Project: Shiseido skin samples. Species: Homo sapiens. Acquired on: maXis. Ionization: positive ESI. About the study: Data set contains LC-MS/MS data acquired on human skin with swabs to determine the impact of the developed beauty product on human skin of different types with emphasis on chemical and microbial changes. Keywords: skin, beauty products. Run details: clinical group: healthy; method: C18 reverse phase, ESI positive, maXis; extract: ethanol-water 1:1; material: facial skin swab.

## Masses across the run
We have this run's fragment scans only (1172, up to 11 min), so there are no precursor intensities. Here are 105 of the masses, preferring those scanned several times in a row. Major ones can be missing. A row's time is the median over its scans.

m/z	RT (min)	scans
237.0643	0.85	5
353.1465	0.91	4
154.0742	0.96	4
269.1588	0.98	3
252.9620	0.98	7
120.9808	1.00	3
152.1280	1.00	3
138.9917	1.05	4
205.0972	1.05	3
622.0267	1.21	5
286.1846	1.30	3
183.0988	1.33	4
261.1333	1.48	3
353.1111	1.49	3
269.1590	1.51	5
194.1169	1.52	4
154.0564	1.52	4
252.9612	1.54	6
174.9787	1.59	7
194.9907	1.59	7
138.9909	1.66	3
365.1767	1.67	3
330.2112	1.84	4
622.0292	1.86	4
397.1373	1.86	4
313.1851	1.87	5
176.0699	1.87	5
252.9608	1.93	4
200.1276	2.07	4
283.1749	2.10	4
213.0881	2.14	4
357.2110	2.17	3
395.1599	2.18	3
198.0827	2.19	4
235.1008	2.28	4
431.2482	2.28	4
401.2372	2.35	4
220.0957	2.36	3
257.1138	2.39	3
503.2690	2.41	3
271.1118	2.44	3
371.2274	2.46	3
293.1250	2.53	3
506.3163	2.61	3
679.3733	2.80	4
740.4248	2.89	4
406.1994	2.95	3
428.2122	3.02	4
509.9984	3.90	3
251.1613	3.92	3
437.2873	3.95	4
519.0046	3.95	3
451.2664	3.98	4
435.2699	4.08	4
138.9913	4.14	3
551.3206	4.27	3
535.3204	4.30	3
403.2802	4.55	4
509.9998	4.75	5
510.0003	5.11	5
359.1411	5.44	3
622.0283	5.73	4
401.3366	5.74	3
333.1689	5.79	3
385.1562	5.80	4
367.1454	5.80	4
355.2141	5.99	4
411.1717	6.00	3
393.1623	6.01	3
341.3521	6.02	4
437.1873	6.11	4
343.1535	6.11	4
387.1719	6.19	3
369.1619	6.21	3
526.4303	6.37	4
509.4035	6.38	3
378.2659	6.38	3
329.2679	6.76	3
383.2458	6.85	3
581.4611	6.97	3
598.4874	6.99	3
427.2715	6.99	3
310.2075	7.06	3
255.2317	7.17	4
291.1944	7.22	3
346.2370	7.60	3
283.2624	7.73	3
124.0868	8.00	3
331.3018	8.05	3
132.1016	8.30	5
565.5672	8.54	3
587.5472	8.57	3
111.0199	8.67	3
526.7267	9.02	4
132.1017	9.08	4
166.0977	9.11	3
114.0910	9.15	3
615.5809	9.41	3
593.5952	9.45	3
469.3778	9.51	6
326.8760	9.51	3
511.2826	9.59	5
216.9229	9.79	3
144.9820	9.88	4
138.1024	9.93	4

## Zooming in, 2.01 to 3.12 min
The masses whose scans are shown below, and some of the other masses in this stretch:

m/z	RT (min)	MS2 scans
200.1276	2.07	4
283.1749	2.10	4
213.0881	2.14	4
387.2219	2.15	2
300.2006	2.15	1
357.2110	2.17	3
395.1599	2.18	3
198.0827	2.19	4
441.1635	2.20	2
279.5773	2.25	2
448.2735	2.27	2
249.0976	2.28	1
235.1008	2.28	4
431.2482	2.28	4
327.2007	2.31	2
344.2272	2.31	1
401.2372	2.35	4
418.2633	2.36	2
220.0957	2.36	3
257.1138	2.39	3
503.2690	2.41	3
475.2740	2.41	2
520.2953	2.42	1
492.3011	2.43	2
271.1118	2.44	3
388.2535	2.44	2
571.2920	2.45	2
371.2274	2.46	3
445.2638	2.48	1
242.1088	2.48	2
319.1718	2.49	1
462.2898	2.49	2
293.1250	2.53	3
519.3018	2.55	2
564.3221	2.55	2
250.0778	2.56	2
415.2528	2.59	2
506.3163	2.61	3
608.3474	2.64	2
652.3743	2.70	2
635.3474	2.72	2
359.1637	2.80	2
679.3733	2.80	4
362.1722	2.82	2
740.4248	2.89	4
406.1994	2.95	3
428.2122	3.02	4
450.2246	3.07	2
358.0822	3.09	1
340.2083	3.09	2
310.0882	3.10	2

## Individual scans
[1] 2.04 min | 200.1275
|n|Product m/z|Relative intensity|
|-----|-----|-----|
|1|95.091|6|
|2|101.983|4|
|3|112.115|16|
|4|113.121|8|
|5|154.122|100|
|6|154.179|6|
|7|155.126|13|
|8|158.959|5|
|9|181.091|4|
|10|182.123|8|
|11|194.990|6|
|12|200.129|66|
Likely formula C10H17NO3 ([M+H]+, ion C10H18NO3+). A better scan would help confirm this. Estimated probability 0.80.
Peaks: 154.122: C9H16NO+ (loss of CH2O2) | 200.129: precursor
Structure candidates for C10H17NO3 [M+H]+, most likely first: 1-acetamido-4-methylcyclohexane-1-carboxylic acid, CC(=O)NC1(C(=O)O)CCC(C)CC1 13% | none of these 87%

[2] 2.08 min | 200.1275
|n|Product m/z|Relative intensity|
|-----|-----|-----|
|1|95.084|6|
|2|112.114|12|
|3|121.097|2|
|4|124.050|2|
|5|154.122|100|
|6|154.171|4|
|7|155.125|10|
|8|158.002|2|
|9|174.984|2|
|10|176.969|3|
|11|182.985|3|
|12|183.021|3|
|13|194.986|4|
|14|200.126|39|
Likely formula C10H17NO3 ([M+H]+, ion C10H18NO3+). A better scan would help confirm this. Estimated probability 0.80.
Peaks: 95.084: C7H11+ | 154.122: C9H16NO+ (loss of CH2O2)
Structure candidates for C10H17NO3 [M+H]+, most likely first: 1-acetamido-4-methylcyclohexane-1-carboxylic acid, CC(=O)NC1(C(=O)O)CCC(C)CC1 13% | none of these 87%

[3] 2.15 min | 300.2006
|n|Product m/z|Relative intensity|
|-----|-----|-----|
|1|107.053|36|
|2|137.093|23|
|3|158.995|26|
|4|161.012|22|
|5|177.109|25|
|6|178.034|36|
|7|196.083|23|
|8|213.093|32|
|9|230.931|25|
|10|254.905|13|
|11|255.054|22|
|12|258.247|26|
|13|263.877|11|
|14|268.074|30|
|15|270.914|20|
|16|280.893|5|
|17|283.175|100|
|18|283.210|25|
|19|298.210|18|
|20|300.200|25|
Best ion formula, uncertain: C12H30NO7+. A better scan would help confirm this. Much of the strong signal is not assigned to this ion.

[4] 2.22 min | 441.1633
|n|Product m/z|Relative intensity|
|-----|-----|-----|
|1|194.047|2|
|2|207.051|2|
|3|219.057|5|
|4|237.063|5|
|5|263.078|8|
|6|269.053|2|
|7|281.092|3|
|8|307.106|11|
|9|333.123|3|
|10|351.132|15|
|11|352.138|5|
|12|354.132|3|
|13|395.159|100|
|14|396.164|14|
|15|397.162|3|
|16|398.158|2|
Precursor loses CH2O2 to 395.159. Tentative formulas, best first: C23H25N2O7+ 0.30; C18H25N4O9+ 0.09.

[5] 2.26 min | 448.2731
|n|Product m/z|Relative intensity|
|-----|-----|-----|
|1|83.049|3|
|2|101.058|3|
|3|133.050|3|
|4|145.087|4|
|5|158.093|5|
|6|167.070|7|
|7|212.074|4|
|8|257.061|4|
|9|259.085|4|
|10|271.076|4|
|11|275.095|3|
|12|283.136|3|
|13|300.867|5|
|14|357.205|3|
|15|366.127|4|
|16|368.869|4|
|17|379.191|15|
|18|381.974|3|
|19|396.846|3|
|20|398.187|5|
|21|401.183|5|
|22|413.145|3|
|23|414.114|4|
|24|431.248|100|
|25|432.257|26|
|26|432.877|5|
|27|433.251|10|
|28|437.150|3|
Precursor loses NH3 to 431.248. Tentative formulas, best first: C22H42NO6S+ 0.51; C25H39ClN3O2+ 0.08. Assuming C22H42NO6S+: fragment formulas: 431.248 C22H39O6S+, 167.070 C9H11O3+.

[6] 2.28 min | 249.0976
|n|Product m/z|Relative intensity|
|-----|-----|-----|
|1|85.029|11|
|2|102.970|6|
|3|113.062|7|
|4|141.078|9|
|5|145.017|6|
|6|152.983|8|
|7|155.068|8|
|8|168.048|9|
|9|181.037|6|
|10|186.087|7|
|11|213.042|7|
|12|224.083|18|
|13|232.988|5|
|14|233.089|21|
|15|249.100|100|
Precursor loses C5H8 to 181.037. Fragments with one fitting formula: 85.029 C4H5O2+.

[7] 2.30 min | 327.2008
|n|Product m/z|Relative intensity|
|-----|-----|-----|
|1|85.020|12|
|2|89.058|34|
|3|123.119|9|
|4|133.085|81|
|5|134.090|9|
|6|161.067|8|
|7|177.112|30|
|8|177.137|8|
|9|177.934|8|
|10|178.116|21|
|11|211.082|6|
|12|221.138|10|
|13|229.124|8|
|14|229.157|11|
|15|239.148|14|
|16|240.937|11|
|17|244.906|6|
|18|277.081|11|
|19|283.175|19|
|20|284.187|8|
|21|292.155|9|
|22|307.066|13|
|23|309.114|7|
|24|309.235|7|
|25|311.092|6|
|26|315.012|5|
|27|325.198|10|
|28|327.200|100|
Tentatively heptaethylene glycol, OCCOCCOCCOCCOCCOCCOCCO (C14H30O8, [M+H]+). Estimated probability 0.58. Likely class: Organooxygen compounds.
Peaks: 89.058: C4H9O2+ | 133.085: C6H13O3+ | 177.112: C8H17O4+ | 211.082: C7H15O7+ | 221.138: C10H21O5+ | 239.148: C10H23O6+ (loss of C4H8O2) | 283.175: C12H27O7+ (loss of C2H4O)
Structure candidates for C14H30O8 [M+H]+, most likely first: heptaethylene glycol, OCCOCCOCCOCCOCCOCCOCCO 58% | CCOC(O)COCCOCCOCCOCCOCCO 3% | none of these 39%

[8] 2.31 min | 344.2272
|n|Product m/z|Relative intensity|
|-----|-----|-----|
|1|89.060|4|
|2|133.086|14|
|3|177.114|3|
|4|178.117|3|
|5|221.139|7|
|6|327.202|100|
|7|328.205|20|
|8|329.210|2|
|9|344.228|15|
Elutes with scan 7, and the two masses fit one molecule, C14H30O8, as [M+H]+ there and [M+NH4]+ here. C14H30O8, seen as [M+NH4]+; assigned to heptaethylene glycol, OCCOCCOCCOCCOCCOCCOCCO. Estimated probability 0.97. Likely class: Organooxygen compounds.
Peaks: 89.060: C4H9O2+ | 133.086: C6H13O3+ | 327.202: C14H31O8+ (loss of NH3) | 344.228: precursor
Structure candidates for C14H30O8 [M+NH4]+, most likely first: heptaethylene glycol, OCCOCCOCCOCCOCCOCCOCCO 97% | none of these 3%

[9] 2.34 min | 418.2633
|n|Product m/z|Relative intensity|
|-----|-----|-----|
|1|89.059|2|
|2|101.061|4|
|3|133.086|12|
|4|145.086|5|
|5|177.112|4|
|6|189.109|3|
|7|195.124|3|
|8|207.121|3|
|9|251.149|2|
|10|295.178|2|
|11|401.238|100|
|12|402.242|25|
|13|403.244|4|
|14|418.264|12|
Likely formula C17H36O10 ([M+NH4]+, ion C17H40NO10+). Estimated probability 0.86. Likely class: Glycerolipids.
Peaks: 133.086: C6H13O3+ | 145.086: C7H13O3+ | 401.238: C17H37O10+ (loss of NH3) | 418.264: precursor
Structure candidates for C17H36O10 [M+NH4]+, most likely first: OCCOCCOCCOCCOCC(O)COCCOCCOCCO (in silico) 6% | OCCOCCOCCOCCOCCOCC(O)COCCOCCO (in silico) 5% | none of these 89%

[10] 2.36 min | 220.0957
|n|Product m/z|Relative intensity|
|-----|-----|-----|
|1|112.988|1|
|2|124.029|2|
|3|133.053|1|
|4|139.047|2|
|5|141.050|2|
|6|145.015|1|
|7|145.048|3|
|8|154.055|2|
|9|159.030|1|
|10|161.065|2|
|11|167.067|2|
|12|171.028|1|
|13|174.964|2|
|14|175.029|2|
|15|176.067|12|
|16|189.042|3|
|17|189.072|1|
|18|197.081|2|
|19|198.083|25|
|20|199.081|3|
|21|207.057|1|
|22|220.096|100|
Best ion formula, uncertain: C12H14NO3+. A better scan would help confirm this.

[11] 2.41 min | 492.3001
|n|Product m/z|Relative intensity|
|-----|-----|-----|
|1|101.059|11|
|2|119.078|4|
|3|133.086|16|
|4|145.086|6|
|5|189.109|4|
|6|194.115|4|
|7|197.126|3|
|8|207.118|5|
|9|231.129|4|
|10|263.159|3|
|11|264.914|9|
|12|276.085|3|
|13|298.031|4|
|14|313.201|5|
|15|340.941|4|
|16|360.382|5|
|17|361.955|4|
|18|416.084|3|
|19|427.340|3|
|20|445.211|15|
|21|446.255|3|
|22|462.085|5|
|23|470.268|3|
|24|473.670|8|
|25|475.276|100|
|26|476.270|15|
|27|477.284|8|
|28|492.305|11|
Precursor loses NH3 to 475.276. Tentative formulas, best first: C24H46NO7S+ 0.31.

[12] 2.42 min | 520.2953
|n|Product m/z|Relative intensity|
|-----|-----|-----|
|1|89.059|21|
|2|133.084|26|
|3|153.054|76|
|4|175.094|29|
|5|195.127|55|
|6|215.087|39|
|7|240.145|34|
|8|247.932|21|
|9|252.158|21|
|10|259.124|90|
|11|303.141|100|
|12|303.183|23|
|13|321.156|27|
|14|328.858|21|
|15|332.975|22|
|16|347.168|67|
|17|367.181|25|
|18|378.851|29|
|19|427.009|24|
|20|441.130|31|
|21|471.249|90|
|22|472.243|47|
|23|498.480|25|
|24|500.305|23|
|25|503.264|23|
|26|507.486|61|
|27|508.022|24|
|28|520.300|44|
Fragments with one fitting formula: 89.059 C4H9O2+.

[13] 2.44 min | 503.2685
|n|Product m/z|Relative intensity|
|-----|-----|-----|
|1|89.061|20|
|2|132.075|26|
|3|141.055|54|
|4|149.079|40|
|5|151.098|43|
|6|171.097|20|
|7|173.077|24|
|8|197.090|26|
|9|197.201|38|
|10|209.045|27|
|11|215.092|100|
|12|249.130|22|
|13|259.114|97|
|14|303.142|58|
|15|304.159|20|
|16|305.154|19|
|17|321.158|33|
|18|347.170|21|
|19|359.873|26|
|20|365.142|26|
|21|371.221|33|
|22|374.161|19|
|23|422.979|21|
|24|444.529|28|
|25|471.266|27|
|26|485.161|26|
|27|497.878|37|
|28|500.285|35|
Fragments with one fitting formula: 89.061 C4H9O2+.

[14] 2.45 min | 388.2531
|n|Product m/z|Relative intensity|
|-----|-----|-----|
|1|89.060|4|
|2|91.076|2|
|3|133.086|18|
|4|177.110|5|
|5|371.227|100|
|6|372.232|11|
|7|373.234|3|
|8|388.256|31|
Likely Octaethylene glycol, OCCOCCOCCOCCOCCOCCOCCOCCO (C16H34O9, [M+NH4]+). Estimated probability 0.89. Likely class: Organooxygen compounds.
Peaks: 133.086: C6H13O3+ | 371.227: C16H35O9+ (loss of NH3) | 388.256: precursor
Structure candidates for C16H34O9 [M+NH4]+, most likely first: Octaethylene glycol, OCCOCCOCCOCCOCCOCCOCCOCCO 89% | none of these 11%

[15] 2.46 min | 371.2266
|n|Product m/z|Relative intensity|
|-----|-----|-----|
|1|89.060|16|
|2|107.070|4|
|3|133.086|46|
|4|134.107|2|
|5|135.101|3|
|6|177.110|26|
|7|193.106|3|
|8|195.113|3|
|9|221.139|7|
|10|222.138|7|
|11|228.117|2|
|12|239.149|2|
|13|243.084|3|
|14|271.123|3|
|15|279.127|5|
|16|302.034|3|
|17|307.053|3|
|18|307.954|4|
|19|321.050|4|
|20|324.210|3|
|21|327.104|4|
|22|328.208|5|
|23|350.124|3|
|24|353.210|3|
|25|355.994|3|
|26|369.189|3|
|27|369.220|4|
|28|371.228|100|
Comes out with scan 14, and together they fit one molecule, C16H34O9, as [M+NH4]+ there and [M+H]+ here. Likely Octaethylene glycol, OCCOCCOCCOCCOCCOCCOCCOCCO (C16H34O9, [M+H]+). Estimated probability 0.83. Likely class: Organooxygen compounds. A better scan would help confirm this.
Peaks: 89.060: C4H9O2+ | 107.070: C4H11O3+ | 133.086: C6H13O3+ | 135.101: C6H15O3+ | 193.106: C8H17O5+ | 221.139: C10H21O5+ | 239.149: C10H23O6+ | 371.228: precursor
Structure candidates for C16H34O9 [M+H]+, most likely first: Octaethylene glycol, OCCOCCOCCOCCOCCOCCOCCOCCO 83% | none of these 17%

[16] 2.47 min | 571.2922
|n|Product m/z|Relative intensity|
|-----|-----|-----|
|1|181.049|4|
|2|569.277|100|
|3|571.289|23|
Best ion formula, uncertain: C33H39N4O5+.

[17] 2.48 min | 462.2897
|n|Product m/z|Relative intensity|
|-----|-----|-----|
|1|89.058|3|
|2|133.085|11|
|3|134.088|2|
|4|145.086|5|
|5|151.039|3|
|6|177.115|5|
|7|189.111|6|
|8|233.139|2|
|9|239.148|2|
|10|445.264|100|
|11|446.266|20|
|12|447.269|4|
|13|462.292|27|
Likely formula C19H40O11 ([M+NH4]+, ion C19H44NO11+). Estimated probability 0.86. Likely class: Glycerolipids.
Peaks: 133.085: C6H13O3+ | 145.086: C7H13O3+ | 189.111: C9H17O4+ | 445.264: C19H41O11+ (loss of NH3) | 462.292: precursor
Structure candidates for C19H40O11 [M+NH4]+, most likely first: OCCOCCOCCOCCOCCOCC(O)COCCOCCOCCO (in silico) 9% | OCCOCCOCCOCCOCC(O)COCCOCCOCCOCCO (in silico) 7% | none of these 84%

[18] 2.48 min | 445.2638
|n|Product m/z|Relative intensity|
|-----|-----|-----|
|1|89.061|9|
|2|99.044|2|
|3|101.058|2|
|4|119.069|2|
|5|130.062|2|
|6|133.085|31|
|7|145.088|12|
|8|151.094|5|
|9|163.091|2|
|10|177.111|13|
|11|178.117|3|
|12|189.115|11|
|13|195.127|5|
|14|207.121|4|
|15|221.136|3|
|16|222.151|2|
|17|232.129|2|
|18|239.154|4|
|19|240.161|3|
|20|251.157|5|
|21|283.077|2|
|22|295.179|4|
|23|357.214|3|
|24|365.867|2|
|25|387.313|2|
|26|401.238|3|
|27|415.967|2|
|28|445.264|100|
Elutes with scan 17, and the two masses fit one molecule, C19H40O11, as [M+NH4]+ there and [M+H]+ here. That would make the ion C19H41O11+.
Peaks: 89.061: C4H9O2+ | 99.044: C5H7O2+ | 101.058: C5H9O2+ | 119.069: C5H11O3+ | 133.085: C6H13O3+ | 145.088: C7H13O3+ | 177.111: C8H17O4+ | 207.121: C9H19O5+ | 357.214: C15H33O9+ (loss of C4H8O2) | 401.238: C17H37O10+ (loss of C2H4O) | 445.264: precursor

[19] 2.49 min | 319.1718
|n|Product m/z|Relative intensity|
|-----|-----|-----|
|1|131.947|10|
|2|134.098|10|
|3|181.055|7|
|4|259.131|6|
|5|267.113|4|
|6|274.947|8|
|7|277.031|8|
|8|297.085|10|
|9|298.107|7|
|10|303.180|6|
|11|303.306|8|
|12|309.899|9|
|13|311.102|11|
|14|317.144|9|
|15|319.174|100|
The ion is C13H28NaO7+. Another ion of the same compound would help confirm this.

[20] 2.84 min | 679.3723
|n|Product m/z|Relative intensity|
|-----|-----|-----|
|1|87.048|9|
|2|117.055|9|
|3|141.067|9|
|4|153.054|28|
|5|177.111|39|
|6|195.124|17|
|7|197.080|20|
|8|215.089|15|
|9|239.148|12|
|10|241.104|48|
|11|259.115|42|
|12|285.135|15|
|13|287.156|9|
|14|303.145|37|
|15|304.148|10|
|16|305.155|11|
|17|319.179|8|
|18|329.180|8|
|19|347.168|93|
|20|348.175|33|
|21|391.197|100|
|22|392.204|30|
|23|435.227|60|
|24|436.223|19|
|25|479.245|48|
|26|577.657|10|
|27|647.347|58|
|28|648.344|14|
Precursor loses CH4O to 647.347.

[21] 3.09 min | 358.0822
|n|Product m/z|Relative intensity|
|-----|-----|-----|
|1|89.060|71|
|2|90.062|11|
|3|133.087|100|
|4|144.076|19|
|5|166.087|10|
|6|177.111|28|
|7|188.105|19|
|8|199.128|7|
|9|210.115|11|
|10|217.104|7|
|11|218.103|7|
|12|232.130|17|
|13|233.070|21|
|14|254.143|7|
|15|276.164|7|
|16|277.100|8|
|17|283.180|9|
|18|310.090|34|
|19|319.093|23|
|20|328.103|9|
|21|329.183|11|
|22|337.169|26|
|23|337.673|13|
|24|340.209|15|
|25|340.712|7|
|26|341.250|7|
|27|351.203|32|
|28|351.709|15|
Fragments with one fitting formula: 89.060 C4H9O2+.

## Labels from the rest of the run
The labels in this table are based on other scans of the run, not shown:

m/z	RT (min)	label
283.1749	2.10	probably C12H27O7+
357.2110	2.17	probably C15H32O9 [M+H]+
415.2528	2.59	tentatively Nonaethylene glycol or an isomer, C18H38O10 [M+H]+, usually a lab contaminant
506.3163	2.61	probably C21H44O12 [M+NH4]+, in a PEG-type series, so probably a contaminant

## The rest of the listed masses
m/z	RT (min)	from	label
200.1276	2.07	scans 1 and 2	probably C10H17NO3 [M+H]+
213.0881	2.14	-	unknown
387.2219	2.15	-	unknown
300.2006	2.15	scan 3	tentatively C12H30NO7+ (the spectrum may be mixed)
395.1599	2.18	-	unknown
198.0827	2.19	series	likely a PEG-type polymer or detergent, one of a series 44.026 Da apart in neutral mass
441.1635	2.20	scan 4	unknown
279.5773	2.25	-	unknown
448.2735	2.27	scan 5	unknown
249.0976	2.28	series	likely a PEG-type polymer or detergent, one of a series 44.026 Da apart in neutral mass
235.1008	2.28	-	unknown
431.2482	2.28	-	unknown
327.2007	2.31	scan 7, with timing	probably [M+H]+ of the molecule that gives 344.2272 (heptaethylene glycol), usually a lab contaminant
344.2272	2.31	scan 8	heptaethylene glycol, C14H30O8 [M+NH4]+, usually a lab contaminant
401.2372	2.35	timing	probably [M+H]+ of the molecule that gives 418.2633 (C17H36O10), in a PEG-type series, so probably a contaminant
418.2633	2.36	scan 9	probably C17H36O10 [M+NH4]+, in a PEG-type series, so probably a contaminant
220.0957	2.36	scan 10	tentatively C12H14NO3+, in a PEG-type series, so probably a contaminant
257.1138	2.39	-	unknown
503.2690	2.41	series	likely a PEG-type polymer or detergent, one of a series 44.026 Da apart in neutral mass
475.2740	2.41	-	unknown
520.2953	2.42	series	likely a PEG-type polymer or detergent, one of a series 44.026 Da apart in neutral mass
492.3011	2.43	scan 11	unknown
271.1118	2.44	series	likely a PEG-type polymer or detergent, one of a series 44.026 Da apart in neutral mass
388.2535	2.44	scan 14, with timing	probably [M+NH4]+ of the molecule that gives 371.2274 (likely Octaethylene glycol), usually a lab contaminant
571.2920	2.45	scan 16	tentatively C33H39N4O5+
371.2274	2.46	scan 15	likely Octaethylene glycol, C16H34O9 [M+H]+, usually a lab contaminant
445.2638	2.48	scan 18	probably C19H40O11 [M+H]+
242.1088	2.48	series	likely a PEG-type polymer or detergent, one of a series 44.026 Da apart in neutral mass
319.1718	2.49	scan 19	probably C13H28NaO7+
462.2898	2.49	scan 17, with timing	probably [M+NH4]+ of the molecule that gives 445.2638 (C19H40O11)
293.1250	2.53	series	likely a PEG-type polymer or detergent, one of a series 44.026 Da apart in neutral mass
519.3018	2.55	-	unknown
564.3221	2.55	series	likely a PEG-type polymer or detergent, one of a series 44.026 Da apart in neutral mass
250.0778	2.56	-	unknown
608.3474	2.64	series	likely a PEG-type polymer or detergent, one of a series 44.026 Da apart in neutral mass
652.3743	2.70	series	likely a PEG-type polymer or detergent, one of a series 44.026 Da apart in neutral mass
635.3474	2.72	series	likely a PEG-type polymer or detergent, one of a series 44.026 Da apart in neutral mass
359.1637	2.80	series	likely a PEG-type polymer or detergent, one of a series 44.026 Da apart in neutral mass
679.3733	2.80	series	likely a PEG-type polymer or detergent, one of a series 44.026 Da apart in neutral mass
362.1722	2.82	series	likely a PEG-type polymer or detergent, one of a series 44.026 Da apart in neutral mass
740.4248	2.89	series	likely a PEG-type polymer or detergent, one of a series 44.026 Da apart in neutral mass
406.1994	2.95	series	likely a PEG-type polymer or detergent, one of a series 44.026 Da apart in neutral mass
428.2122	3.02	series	likely a PEG-type polymer or detergent, one of a series 44.026 Da apart in neutral mass
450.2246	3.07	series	likely a PEG-type polymer or detergent, one of a series 44.026 Da apart in neutral mass
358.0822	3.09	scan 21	unknown
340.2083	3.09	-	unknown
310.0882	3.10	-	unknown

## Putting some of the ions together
- At 2.31 min, 2 masses probably come from one molecule, heptaethylene glycol (C14H30O8), usually a lab contaminant: 344.2272 [M+NH4]+ and 327.2007 [M+H]+.
- At 2.36 min, 2 masses probably come from one molecule, C17H36O10, in a PEG-type series, so probably a contaminant: 418.2633 [M+NH4]+ and 401.2372 [M+H]+.
- At 2.46 min, 2 masses probably come from one molecule, likely Octaethylene glycol (C16H34O9), usually a lab contaminant: 371.2274 [M+H]+ and 388.2535 [M+NH4]+.
- At 2.48 min, 2 masses probably come from one molecule, C19H40O11: 445.2638 [M+H]+ and 462.2898 [M+NH4]+.